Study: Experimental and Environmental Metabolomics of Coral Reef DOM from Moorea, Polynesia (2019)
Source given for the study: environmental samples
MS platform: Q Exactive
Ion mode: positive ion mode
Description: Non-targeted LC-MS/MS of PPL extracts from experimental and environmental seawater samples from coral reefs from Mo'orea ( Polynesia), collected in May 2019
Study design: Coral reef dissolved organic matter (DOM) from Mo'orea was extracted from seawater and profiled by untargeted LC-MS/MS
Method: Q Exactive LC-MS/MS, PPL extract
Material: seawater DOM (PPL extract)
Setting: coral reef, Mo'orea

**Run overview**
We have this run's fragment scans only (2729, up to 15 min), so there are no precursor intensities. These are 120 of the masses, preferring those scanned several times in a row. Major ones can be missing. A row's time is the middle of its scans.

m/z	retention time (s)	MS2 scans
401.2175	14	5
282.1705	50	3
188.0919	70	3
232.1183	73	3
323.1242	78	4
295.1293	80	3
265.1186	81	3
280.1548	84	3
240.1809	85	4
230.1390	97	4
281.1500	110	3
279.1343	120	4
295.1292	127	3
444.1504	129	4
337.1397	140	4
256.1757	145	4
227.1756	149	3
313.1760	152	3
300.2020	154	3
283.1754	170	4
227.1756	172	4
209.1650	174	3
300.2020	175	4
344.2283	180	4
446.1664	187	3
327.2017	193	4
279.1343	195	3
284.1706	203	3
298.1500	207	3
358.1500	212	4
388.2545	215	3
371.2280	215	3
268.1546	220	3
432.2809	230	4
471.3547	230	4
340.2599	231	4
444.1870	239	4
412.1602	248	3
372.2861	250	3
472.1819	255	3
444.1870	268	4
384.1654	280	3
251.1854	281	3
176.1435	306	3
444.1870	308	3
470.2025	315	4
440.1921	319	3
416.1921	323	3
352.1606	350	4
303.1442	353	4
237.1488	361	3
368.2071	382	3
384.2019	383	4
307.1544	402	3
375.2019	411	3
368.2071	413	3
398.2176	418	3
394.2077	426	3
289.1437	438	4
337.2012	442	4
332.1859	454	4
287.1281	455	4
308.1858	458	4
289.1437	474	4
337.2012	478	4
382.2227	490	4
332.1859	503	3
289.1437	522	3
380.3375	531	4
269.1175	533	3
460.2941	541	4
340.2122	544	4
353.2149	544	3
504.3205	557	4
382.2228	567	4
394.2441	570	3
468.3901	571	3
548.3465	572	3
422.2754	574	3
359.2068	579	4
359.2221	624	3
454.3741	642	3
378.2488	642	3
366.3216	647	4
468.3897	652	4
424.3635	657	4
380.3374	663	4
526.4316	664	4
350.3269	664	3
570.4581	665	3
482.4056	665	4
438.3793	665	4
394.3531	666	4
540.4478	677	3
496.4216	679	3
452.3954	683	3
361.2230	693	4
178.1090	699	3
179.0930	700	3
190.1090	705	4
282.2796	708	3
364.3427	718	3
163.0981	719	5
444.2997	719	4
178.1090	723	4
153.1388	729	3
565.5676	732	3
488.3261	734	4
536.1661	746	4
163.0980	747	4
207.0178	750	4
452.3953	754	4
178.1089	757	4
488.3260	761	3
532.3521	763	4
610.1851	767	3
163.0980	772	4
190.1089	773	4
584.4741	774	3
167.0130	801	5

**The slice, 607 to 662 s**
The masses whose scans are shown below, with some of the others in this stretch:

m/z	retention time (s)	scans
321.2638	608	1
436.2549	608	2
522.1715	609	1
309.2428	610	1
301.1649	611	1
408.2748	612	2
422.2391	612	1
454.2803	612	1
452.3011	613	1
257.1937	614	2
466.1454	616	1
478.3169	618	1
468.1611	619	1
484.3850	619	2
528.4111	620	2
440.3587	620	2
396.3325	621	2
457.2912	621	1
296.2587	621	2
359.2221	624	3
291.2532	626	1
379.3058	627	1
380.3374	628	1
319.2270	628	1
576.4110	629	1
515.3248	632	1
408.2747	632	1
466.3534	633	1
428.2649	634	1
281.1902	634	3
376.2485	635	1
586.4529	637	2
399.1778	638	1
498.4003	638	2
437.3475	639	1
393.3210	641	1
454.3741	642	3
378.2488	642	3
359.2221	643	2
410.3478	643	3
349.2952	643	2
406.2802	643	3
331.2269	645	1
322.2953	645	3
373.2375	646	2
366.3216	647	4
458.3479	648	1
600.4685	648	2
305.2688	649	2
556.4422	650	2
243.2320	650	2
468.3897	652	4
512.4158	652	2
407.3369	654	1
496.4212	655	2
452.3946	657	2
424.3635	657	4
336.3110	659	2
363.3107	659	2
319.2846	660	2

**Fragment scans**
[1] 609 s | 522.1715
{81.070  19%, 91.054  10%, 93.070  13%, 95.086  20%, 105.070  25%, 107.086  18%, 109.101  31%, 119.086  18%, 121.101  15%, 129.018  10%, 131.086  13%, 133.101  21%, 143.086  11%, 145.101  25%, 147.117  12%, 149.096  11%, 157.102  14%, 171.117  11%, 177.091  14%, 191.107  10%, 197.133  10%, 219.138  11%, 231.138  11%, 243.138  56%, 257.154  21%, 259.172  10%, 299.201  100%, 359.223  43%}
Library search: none. Candidate ion formulas, none certain: C25H33NO7PS+, score 0.10. Low-mass fragments fit 171.117 C13H15+, 157.102 C12H13+, 149.096 C10H13O+, 147.117 C11H15+, 145.101 C11H13+, 143.086 C11H11+, 133.101 C10H13+, 131.086 C10H11+, 129.018 C5H5O4+, 121.101 C9H13+, 119.086 C9H11+, 109.101 C8H13+, 107.086 C8H11+, 105.070 C8H9+, 95.086 C7H11+, 93.070 C7H9+, 91.054 C7H7+, 81.070 C6H9+.

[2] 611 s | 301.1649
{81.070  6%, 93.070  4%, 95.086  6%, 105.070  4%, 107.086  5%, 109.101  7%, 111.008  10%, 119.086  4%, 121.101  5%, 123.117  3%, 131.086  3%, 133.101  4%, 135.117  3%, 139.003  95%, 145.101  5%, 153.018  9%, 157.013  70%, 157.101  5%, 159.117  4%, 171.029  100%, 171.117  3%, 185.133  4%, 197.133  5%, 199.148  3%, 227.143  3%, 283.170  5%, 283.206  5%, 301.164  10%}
Ion C15H25O6+, likely [M+H]+ of C15H24O6; structure open.
Peak assignments: 81.070 = C6H9+; 95.086 = C7H11+; 105.070 = C8H9+; 107.086 = C8H11+; 109.101 = C8H13+; 111.008 = C5H3O3+; 119.086 = C9H11+; 121.101 = C9H13+; 145.101 = C11H13+; 153.018 = C7H5O4+; 157.013 = C6H5O5+; 157.101 = C12H13+; 159.117 = C12H15+; 171.029 = C7H7O5+; 301.164 = precursor
Ranked candidates for C15H24O6 [M+H]+: CCCCOC(=O)C=C(CC(=O)OCCCC)C(=O)OC (in silico) 0.10; CCCCOC(=O)CC(=CC(=O)OC)C(=O)OCCCC (in silico) 0.06; not listed 0.84

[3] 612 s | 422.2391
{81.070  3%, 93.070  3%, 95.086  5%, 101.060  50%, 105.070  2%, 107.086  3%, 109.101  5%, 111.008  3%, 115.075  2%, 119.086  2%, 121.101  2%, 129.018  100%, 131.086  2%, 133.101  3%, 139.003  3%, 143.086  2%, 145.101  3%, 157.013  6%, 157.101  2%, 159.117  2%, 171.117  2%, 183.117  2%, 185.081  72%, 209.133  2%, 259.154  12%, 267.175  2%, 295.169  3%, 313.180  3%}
Ion C19H36NO9+, likely [M+NH4]+ of C19H32O9; structure open.
Peak assignments: 95.086 = C7H11+; 101.060 = C5H9O2+; 109.101 = C8H13+; 129.018 = C5H5O4+; 157.013 = C6H5O5+; 185.081 = C9H13O4+; 259.154 = C13H23O5+

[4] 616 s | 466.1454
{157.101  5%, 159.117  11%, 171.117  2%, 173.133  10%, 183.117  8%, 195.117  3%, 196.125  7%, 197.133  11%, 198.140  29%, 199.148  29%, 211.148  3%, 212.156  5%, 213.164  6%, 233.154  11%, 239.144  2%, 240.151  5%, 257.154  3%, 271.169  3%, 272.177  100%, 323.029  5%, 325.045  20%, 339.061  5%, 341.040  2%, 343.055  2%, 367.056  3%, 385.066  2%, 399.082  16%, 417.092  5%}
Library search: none. Candidate ion formulas, none certain: C20H24N3O10+, score 0.13. Low-mass fragments fit 173.133 C13H17+, 159.117 C12H15+, 157.101 C12H13+.

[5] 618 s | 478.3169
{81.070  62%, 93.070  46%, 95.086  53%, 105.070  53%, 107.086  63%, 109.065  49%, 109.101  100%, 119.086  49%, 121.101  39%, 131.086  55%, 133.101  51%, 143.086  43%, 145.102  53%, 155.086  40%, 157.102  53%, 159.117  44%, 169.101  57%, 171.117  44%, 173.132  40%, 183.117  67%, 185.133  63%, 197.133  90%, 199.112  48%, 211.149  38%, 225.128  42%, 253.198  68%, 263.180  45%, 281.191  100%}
Ion C27H44NO6+, likely [M+NH4]+ of C27H40O6; structure open.
Peak assignments: 81.070 = C6H9+; 93.070 = C7H9+; 95.086 = C7H11+; 105.070 = C8H9+; 107.086 = C8H11+; 109.065 = C7H9O+; 109.101 = C8H13+; 119.086 = C9H11+; 121.101 = C9H13+; 131.086 = C10H11+; 133.101 = C10H13+; 143.086 = C11H11+; 145.102 = C11H13+; 155.086 = C12H11+; 157.102 = C12H13+; 159.117 = C12H15+; 169.101 = C13H13+; 171.117 = C13H15+; 173.132 = C13H17+; 183.117 = C14H15+; 185.133 = C14H17+; 197.133 = C15H17+; 199.112 = C14H15O+; 211.149 = C16H19+; 225.128 = C16H17O+

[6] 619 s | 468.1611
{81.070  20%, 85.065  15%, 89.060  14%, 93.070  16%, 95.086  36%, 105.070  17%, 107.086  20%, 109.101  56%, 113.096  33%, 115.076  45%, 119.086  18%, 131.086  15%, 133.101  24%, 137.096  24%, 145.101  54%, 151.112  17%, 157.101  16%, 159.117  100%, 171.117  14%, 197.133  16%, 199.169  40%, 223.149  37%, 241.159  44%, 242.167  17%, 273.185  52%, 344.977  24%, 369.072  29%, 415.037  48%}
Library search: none. Candidate ion formulas, none certain: C20H26N3O10+, score 0.08. Low-mass fragments fit 171.117 C13H15+, 159.117 C12H15+, 157.101 C12H13+, 151.112 C10H15O+, 145.101 C11H13+, 137.096 C9H13O+, 133.101 C10H13+, 131.086 C10H11+, 119.086 C9H11+, 115.076 C6H11O2+, 113.096 C7H13O+, 109.101 C8H13+, 107.086 C8H11+, 105.070 C8H9+, 95.086 C7H11+, 93.070 C7H9+, 89.060 C4H9O2+, 85.065 C5H9O+, 81.070 C6H9+.

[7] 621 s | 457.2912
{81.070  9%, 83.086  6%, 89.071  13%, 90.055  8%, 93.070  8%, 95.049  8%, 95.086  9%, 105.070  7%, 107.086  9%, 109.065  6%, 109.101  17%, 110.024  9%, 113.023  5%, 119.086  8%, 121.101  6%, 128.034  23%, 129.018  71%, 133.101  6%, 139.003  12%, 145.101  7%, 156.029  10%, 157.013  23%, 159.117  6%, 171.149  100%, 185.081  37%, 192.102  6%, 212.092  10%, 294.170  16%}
Best ion formula, uncertain: C23H41N2O7+. This ion alone may not settle the call.
Peak assignments: 81.070 = C6H9+; 83.086 = C6H11+; 89.071 = C3H9N2O+; 90.055 = C3H8NO2+; 93.070 = C7H9+; 95.049 = C6H7O+; 95.086 = C7H11+; 105.070 = C8H9+; 107.086 = C8H11+; 109.065 = C7H9O+; 109.101 = C8H13+; 110.024 = C5H4NO2+; 113.023 = C5H5O3+; 119.086 = C9H11+; 121.101 = C9H13+; 128.034 = C5H6NO3+; 129.018 = C5H5O4+; 133.101 = C10H13+; 145.101 = C11H13+; 156.029 = C6H6NO4+; 157.013 = C6H5O5+; 159.117 = C12H15+; 171.149 = C9H19N2O+; 185.081 = C9H13O4+; 192.102 = C11H14NO2+; 212.092 = C10H14NO4+; 294.170 = C16H24NO4+

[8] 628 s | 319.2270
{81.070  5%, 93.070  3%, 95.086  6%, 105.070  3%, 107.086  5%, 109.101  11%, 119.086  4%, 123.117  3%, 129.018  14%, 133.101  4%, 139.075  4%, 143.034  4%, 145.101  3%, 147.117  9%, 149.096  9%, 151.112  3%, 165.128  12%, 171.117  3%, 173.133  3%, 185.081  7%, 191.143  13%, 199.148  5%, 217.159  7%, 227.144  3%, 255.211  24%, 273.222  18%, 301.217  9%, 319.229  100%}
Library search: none. Formula: undetermined. Losses from the precursor: H2O to 301.217, CH2O2 to 273.222, CH2O2 + H2O to 255.211. Low-mass fragments fit 173.133 C13H17+, 171.117 C13H15+, 165.128 C11H17O+, 151.112 C10H15O+, 149.096 C10H13O+, 147.117 C11H15+, 145.101 C11H13+, 133.101 C10H13+, 123.117 C9H15+, 119.086 C9H11+, 109.101 C8H13+, 107.086 C8H11+, 105.070 C8H9+, 95.086 C7H11+, 93.070 C7H9+, 81.070 C6H9+.

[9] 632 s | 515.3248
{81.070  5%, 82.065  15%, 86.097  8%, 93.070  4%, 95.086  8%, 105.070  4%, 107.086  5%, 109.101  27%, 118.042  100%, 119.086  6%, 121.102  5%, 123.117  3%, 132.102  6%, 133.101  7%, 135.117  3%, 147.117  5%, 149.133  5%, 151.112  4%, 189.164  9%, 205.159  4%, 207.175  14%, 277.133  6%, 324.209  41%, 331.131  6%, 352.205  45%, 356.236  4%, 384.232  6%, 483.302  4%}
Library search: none. Formula: undetermined. Low-mass fragments fit 133.101 C10H13+, 132.102 C6H14NO2+, 119.086 C9H11+, 109.101 C8H13+, 107.086 C8H11+, 95.086 C7H11+, 86.097 C5H12N+, 82.065 C5H8N+, 81.070 C6H9+.

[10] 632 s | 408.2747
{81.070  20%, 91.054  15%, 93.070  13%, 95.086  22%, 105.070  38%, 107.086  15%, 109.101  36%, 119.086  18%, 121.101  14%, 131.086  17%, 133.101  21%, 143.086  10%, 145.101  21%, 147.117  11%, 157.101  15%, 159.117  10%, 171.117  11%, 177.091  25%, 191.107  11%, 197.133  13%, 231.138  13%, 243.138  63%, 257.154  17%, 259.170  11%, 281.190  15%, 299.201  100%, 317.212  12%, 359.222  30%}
Ion C23H38NO5+, likely [M+NH4]+ of C23H34O5; structure open.
Peak assignments: 81.070 = C6H9+; 91.054 = C7H7+; 93.070 = C7H9+; 95.086 = C7H11+; 105.070 = C8H9+; 107.086 = C8H11+; 109.101 = C8H13+; 119.086 = C9H11+; 121.101 = C9H13+; 131.086 = C10H11+; 133.101 = C10H13+; 143.086 = C11H11+; 145.101 = C11H13+; 147.117 = C11H15+; 157.101 = C12H13+; 159.117 = C12H15+; 171.117 = C13H15+; 177.091 = C11H13O2+; 191.107 = C12H15O2+; 197.133 = C15H17+; 231.138 = C15H19O2+; 259.170 = C17H23O2+; 281.190 = C20H25O+; 299.201 = C20H27O2+; 317.212 = C20H29O3+ (C3H9NO2 lost); 359.222 = C22H31O4+

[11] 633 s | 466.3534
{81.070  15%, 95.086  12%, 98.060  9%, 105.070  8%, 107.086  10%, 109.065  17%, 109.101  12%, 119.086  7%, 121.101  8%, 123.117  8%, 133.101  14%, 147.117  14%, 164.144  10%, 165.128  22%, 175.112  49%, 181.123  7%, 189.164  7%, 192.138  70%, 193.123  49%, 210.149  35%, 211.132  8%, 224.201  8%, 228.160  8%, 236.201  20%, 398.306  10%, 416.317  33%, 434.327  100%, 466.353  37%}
Ion formula C27H48NO5+; adduct and structure open.
Peak assignments: 81.070 = C6H9+; 95.086 = C7H11+; 98.060 = C5H8NO+; 105.070 = C8H9+; 107.086 = C8H11+; 109.065 = C7H9O+; 109.101 = C8H13+; 119.086 = C9H11+; 121.101 = C9H13+; 123.117 = C9H15+; 133.101 = C10H13+; 147.117 = C11H15+; 164.144 = C11H18N+; 165.128 = C11H17O+; 175.112 = C12H15O+; 181.123 = C11H17O2+; 189.164 = C14H21+; 192.138 = C12H18NO+; 193.123 = C12H17O2+; 210.149 = C12H20NO2+; 211.132 = C12H19O3+; 224.201 = C14H26NO+; 228.160 = C12H22NO3+; 236.201 = C15H26NO+; 398.306 = C26H40NO2+; 416.317 = C26H42NO3+; 434.327 = C26H44NO4+ (CH4O lost); 466.353 = precursor

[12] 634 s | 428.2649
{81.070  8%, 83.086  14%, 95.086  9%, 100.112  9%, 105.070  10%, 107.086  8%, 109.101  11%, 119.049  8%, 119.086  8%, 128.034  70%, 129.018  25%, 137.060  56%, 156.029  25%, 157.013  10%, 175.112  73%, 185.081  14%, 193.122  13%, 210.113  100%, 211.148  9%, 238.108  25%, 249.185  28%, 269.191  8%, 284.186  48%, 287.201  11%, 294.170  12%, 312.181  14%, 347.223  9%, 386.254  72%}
Best ion formula, uncertain: C22H38NO7+.
Peak assignments: 81.070 = C6H9+; 83.086 = C6H11+; 95.086 = C7H11+; 100.112 = C6H14N+; 105.070 = C8H9+; 107.086 = C8H11+; 109.101 = C8H13+; 119.049 = C8H7O+; 119.086 = C9H11+; 128.034 = C5H6NO3+; 129.018 = C5H5O4+; 137.060 = C8H9O2+; 156.029 = C6H6NO4+; 157.013 = C6H5O5+; 175.112 = C12H15O+; 185.081 = C9H13O4+; 193.122 = C12H17O2+; 210.113 = C11H16NO3+; 211.148 = C16H19+; 238.108 = C12H16NO4+; 249.185 = C16H25O2+; 269.191 = C19H25O+; 284.186 = C15H26NO4+; 287.201 = C19H27O2+; 294.170 = C16H24NO4+; 312.181 = C16H26NO5+; 347.223 = C21H31O4+; 386.254 = C20H36NO6+ (C2H2O lost)

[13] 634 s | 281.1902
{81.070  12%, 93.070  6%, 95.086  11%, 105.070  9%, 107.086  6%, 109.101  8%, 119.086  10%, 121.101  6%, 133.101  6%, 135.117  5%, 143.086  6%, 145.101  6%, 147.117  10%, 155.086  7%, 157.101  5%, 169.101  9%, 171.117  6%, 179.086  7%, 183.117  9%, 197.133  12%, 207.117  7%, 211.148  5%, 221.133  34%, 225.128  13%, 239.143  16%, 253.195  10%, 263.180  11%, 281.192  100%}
Ion formula C20H25O+; adduct and structure open.
Peak assignments: 81.070 = C6H9+; 93.070 = C7H9+; 95.086 = C7H11+; 105.070 = C8H9+; 107.086 = C8H11+; 109.101 = C8H13+; 119.086 = C9H11+; 121.101 = C9H13+; 133.101 = C10H13+; 135.117 = C10H15+; 143.086 = C11H11+; 145.101 = C11H13+; 147.117 = C11H15+; 155.086 = C12H11+; 157.101 = C12H13+; 169.101 = C13H13+; 171.117 = C13H15+; 179.086 = C14H11+; 183.117 = C14H15+ (C6H10O lost); 197.133 = C15H17+ (C5H8O lost); 207.117 = C16H15+ (C4H10O lost); 211.148 = C16H19+ (C4H6O lost); 221.133 = C17H17+ (C3H8O lost); 225.128 = C16H17O+ (C4H8 lost); 239.143 = C17H19O+ (C3H6 lost); 253.195 = C19H25+ (CO lost); 263.180 = C20H23+ (H2O lost); 281.192 = precursor

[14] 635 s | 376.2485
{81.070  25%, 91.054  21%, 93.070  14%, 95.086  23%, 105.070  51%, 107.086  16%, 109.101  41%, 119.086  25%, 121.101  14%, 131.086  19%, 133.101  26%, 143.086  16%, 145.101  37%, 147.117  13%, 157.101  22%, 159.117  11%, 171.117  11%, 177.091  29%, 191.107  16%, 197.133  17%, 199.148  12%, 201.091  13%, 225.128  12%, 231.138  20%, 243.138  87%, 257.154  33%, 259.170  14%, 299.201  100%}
Ion C22H34NO4+, likely [M+NH4]+ of C22H30O4; structure open.
Peak assignments: 81.070 = C6H9+; 91.054 = C7H7+; 93.070 = C7H9+; 95.086 = C7H11+; 105.070 = C8H9+; 107.086 = C8H11+; 109.101 = C8H13+; 119.086 = C9H11+; 121.101 = C9H13+; 131.086 = C10H11+; 133.101 = C10H13+; 143.086 = C11H11+; 145.101 = C11H13+; 147.117 = C11H15+; 157.101 = C12H13+; 159.117 = C12H15+; 171.117 = C13H15+; 177.091 = C11H13O2+; 191.107 = C12H15O2+; 197.133 = C15H17+; 199.148 = C15H19+; 201.091 = C13H13O2+; 231.138 = C15H19O2+; 243.138 = C16H19O2+; 257.154 = C17H21O2+; 259.170 = C17H23O2+; 299.201 = C20H27O2+ (C2H7NO2 lost)

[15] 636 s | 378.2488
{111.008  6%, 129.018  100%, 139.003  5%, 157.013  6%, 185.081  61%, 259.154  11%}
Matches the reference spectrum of Tributyl citrate. Formula C18H32O7, ion [M+NH4]+, structure CCCCOC(=O)CC(O)(CC(=O)OCCCC)C(=O)OCCCC.
Peak assignments: 111.008 = C5H3O3+; 129.018 = C5H5O4+; 157.013 = C6H5O5+; 185.081 = C9H13O4+; 259.154 = C13H23O5+

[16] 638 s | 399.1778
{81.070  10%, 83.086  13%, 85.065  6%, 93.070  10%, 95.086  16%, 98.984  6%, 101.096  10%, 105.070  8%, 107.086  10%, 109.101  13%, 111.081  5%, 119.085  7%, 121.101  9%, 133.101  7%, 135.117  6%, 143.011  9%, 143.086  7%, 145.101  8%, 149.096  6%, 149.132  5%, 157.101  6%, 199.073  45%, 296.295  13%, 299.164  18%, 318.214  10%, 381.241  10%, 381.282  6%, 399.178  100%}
Elutes with scan 15, and the two masses fit one molecule, C18H32O7, as [M+NH4]+ there and [M+K]+ here. From this scan alone: Best ion formula, uncertain: C21H28NaO6+. This scan alone may not settle the call.
Peak assignments: 81.070 = C6H9+; 83.086 = C6H11+; 85.065 = C5H9O+; 93.070 = C7H9+; 95.086 = C7H11+; 101.096 = C6H13O+; 105.070 = C8H9+; 107.086 = C8H11+; 109.101 = C8H13+; 111.081 = C7H11O+; 119.085 = C9H11+; 121.101 = C9H13+; 133.101 = C10H13+; 135.117 = C10H15+; 143.011 = C7H4NaO2+; 143.086 = C11H11+; 145.101 = C11H13+; 149.096 = C10H13O+; 149.132 = C11H17+; 157.101 = C12H13+; 199.073 = C11H12NaO2+; 299.164 = C19H23O3+; 399.178 = precursor

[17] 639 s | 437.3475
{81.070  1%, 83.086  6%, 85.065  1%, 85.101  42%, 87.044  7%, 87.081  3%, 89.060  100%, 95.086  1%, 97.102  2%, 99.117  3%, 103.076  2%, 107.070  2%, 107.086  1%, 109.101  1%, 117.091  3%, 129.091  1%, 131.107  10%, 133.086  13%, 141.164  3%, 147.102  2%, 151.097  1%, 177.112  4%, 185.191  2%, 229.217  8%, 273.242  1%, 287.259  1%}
Ion formula C23H49O7+; adduct and structure open. Likely class: Organooxygen compounds.
Peak assignments: 83.086 = C6H11+; 85.101 = C6H13+; 87.044 = C4H7O2+; 89.060 = C4H9O2+; 131.107 = C7H15O2+; 133.086 = C6H13O3+; 177.112 = C8H17O4+; 229.217 = C14H29O2+

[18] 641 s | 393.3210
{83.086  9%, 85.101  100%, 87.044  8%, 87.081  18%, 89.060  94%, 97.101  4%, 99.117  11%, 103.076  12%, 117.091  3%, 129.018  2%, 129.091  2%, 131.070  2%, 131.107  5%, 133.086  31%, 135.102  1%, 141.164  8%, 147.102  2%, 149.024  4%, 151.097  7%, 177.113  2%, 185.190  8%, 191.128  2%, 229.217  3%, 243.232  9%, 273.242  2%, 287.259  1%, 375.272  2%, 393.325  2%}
Ion C21H45O6+, likely [M+H]+ of C21H44O6; structure open. Likely class: Organooxygen compounds.
Peak assignments: 83.086 = C6H11+; 85.101 = C6H13+; 87.044 = C4H7O2+; 87.081 = C5H11O+; 99.117 = C7H15+; 103.076 = C5H11O2+; 131.107 = C7H15O2+; 141.164 = C10H21+; 151.097 = C6H15O4+; 185.190 = C12H25O+; 243.232 = C15H31O2+; 393.325 = precursor

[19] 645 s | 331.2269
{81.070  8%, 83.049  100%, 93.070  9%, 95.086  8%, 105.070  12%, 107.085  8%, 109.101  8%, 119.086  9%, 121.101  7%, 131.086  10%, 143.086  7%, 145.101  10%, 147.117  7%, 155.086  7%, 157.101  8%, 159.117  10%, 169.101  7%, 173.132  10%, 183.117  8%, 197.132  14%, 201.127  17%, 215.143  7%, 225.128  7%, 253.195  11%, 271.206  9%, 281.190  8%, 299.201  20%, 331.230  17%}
Ion formula C21H31O3+; adduct and structure open.
Peak assignments: 81.070 = C6H9+; 83.049 = C5H7O+; 93.070 = C7H9+; 95.086 = C7H11+; 105.070 = C8H9+; 107.085 = C8H11+; 109.101 = C8H13+; 119.086 = C9H11+; 121.101 = C9H13+; 131.086 = C10H11+; 143.086 = C11H11+; 145.101 = C11H13+; 147.117 = C11H15+; 155.086 = C12H11+; 157.101 = C12H13+; 159.117 = C12H15+; 169.101 = C13H13+; 173.132 = C13H17+; 183.117 = C14H15+; 197.132 = C15H17+; 201.127 = C14H17O+; 215.143 = C15H19O+; 253.195 = C19H25+ (C2H6O3 lost); 271.206 = C19H27O+ (C2H4O2 lost); 281.190 = C20H25O+; 299.201 = C20H27O2+ (CH4O lost); 331.230 = precursor

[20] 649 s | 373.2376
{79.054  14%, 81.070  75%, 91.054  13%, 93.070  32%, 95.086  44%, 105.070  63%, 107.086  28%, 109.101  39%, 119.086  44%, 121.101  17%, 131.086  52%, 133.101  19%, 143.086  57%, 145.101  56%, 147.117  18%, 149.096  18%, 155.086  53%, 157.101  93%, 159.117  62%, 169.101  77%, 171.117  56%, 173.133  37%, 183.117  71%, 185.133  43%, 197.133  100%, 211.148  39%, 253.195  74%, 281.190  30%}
Ion formula C23H33O4+; adduct and structure open.
Peak assignments: 79.054 = C6H7+; 81.070 = C6H9+; 91.054 = C7H7+; 93.070 = C7H9+; 95.086 = C7H11+; 105.070 = C8H9+; 107.086 = C8H11+; 109.101 = C8H13+; 119.086 = C9H11+; 121.101 = C9H13+; 131.086 = C10H11+; 133.101 = C10H13+; 143.086 = C11H11+; 145.101 = C11H13+; 147.117 = C11H15+; 149.096 = C10H13O+; 155.086 = C12H11+; 157.101 = C12H13+; 159.117 = C12H15+; 169.101 = C13H13+; 171.117 = C13H15+; 173.133 = C13H17+; 183.117 = C14H15+; 185.133 = C14H17+; 197.133 = C15H17+; 211.148 = C16H19+; 253.195 = C19H25+; 281.190 = C20H25O+ (C3H8O3 lost)

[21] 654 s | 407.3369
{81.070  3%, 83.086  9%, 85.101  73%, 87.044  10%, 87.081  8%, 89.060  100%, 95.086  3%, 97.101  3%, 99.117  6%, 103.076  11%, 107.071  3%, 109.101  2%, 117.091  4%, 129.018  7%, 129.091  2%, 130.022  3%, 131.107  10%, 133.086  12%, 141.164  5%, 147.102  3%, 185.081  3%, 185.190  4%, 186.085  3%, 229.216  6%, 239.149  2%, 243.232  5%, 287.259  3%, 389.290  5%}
Ion C22H47O6+, likely [M+H]+ of C22H46O6; structure open. Likely class: Organooxygen compounds.
Peak assignments: 83.086 = C6H11+; 85.101 = C6H13+; 87.044 = C4H7O2+; 87.081 = C5H11O+; 99.117 = C7H15+; 103.076 = C5H11O2+; 131.107 = C7H15O2+; 141.164 = C10H21+; 229.216 = C14H29O2+; 243.232 = C15H31O2+

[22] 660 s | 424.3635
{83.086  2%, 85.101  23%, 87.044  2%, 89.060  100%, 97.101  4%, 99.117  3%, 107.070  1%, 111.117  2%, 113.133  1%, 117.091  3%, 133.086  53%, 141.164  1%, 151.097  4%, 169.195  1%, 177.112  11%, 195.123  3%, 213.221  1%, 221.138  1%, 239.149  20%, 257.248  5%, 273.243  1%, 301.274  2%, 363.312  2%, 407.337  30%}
Comes out with scan 21, and the two masses fit one molecule, C22H46O6, as [M+H]+ there and [M+NH4]+ here. Likely Laureth-5, CCCCCCCCCCCCOCCOCCOCCOCCOCCO or a close isomer (C22H46O6, [M+NH4]+). Likely class: Organooxygen compounds.
Peak assignments: 85.101 = C6H13+; 239.149 = C10H23O6+; 407.337 = C22H47O6+ (NH3 lost)

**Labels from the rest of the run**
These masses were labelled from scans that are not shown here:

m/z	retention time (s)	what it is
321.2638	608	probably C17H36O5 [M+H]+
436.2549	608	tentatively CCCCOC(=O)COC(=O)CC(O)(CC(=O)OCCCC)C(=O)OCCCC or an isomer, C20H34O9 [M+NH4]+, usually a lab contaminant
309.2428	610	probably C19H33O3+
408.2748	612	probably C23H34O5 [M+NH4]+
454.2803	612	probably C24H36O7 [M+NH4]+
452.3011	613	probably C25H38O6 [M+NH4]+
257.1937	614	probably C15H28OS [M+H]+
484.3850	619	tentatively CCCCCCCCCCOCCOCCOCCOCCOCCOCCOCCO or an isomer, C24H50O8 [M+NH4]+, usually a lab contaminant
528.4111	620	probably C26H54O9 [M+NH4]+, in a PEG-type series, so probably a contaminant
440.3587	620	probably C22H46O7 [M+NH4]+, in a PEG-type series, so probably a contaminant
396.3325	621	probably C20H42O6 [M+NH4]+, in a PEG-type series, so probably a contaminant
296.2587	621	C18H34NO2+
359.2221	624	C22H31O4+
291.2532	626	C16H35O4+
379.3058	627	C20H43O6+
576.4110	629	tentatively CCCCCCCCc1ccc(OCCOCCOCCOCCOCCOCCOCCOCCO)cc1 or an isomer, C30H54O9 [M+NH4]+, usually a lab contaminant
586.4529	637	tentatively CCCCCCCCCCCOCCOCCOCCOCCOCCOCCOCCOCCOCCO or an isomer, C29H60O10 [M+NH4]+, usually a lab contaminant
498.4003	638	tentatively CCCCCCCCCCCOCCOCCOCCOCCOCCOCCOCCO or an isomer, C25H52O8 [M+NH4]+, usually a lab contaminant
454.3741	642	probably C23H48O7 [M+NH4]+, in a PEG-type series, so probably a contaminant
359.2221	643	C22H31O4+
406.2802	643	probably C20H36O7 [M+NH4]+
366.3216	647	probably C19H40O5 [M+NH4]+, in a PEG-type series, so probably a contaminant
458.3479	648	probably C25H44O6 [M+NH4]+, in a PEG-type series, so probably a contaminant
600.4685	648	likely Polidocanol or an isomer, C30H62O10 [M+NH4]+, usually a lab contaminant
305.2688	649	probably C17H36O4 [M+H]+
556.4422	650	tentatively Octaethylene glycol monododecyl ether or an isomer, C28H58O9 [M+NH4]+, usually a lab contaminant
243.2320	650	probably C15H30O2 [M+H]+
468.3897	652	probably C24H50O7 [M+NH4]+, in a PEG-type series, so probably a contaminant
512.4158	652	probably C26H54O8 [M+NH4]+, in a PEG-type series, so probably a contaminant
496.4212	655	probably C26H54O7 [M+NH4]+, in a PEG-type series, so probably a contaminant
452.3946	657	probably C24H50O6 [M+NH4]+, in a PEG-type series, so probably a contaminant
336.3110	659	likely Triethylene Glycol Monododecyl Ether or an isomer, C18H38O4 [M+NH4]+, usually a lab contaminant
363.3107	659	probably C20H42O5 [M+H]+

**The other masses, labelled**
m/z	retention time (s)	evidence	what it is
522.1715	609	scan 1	unassigned
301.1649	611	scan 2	probably C15H24O6 [M+H]+
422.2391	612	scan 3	probably C19H32O9 [M+NH4]+
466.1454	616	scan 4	unassigned
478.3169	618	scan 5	probably C27H40O6 [M+NH4]+
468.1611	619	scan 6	unassigned
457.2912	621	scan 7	tentatively C23H41N2O7+
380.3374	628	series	probably a PEG-type polymer or detergent, in a series with steps of C2H4O
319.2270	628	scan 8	unassigned
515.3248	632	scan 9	unassigned
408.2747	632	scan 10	probably C23H34O5 [M+NH4]+
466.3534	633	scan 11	C27H48NO5+
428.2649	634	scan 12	tentatively C22H38NO7+
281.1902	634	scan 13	C20H25O+
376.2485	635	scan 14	probably C22H30O4 [M+NH4]+
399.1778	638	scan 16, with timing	tentatively C21H28NaO6+, though it may just be [M+K]+ of the molecule that gives 378.2488 (putatively Tributyl citrate), usually a lab contaminant
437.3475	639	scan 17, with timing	probably [M+H]+ of the molecule that gives 454.3741 (C23H48O7), in a PEG-type series, so probably a contaminant
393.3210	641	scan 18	probably C21H44O6 [M+H]+
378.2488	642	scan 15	putatively Tributyl citrate, C18H32O7 [M+NH4]+, usually a lab contaminant
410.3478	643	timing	probably [M+NH4]+ of the molecule that gives 393.3210 (C21H44O6)
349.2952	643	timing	probably [M+H]+ of the molecule that gives 366.3216 (C19H40O5), in a PEG-type series, so probably a contaminant
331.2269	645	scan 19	C21H31O3+
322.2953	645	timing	probably [M+NH4]+ of the molecule that gives 305.2688 (C17H36O4)
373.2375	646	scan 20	C23H33O4+
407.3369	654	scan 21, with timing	probably [M+H]+ of the molecule that gives 424.3635 (likely Laureth-5 or an isomer), usually a lab contaminant
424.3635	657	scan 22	likely Laureth-5 or an isomer, C22H46O6 [M+NH4]+, usually a lab contaminant
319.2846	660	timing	probably [M+H]+ of the molecule that gives 336.3110 (likely Triethylene Glycol Monododecyl Ether or an isomer), usually a lab contaminant

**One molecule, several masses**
- At 641 s, 2 masses probably come from one molecule, C21H44O6: 393.3210 [M+H]+ and 410.3478 [M+NH4]+.
- At 642 s, 2 masses probably come from one molecule, C23H48O7, in a PEG-type series, so probably a contaminant: 454.3741 [M+NH4]+ and 437.3475 [M+H]+.
- At 647 s, 2 masses probably come from one molecule, C19H40O5, in a PEG-type series, so probably a contaminant: 366.3216 [M+NH4]+ and 349.2952 [M+H]+.
- At 649 s, 2 masses probably come from one molecule, C17H36O4: 305.2688 [M+H]+ and 322.2953 [M+NH4]+.
- At 657 s, 2 masses probably come from one molecule, likely Laureth-5 or an isomer (C22H46O6), usually a lab contaminant: 424.3635 [M+NH4]+ and 407.3369 [M+H]+.
- At 659 s, 2 masses probably come from one molecule, likely Triethylene Glycol Monododecyl Ether or an isomer (C18H38O4), usually a lab contaminant: 336.3110 [M+NH4]+ and 319.2846 [M+H]+.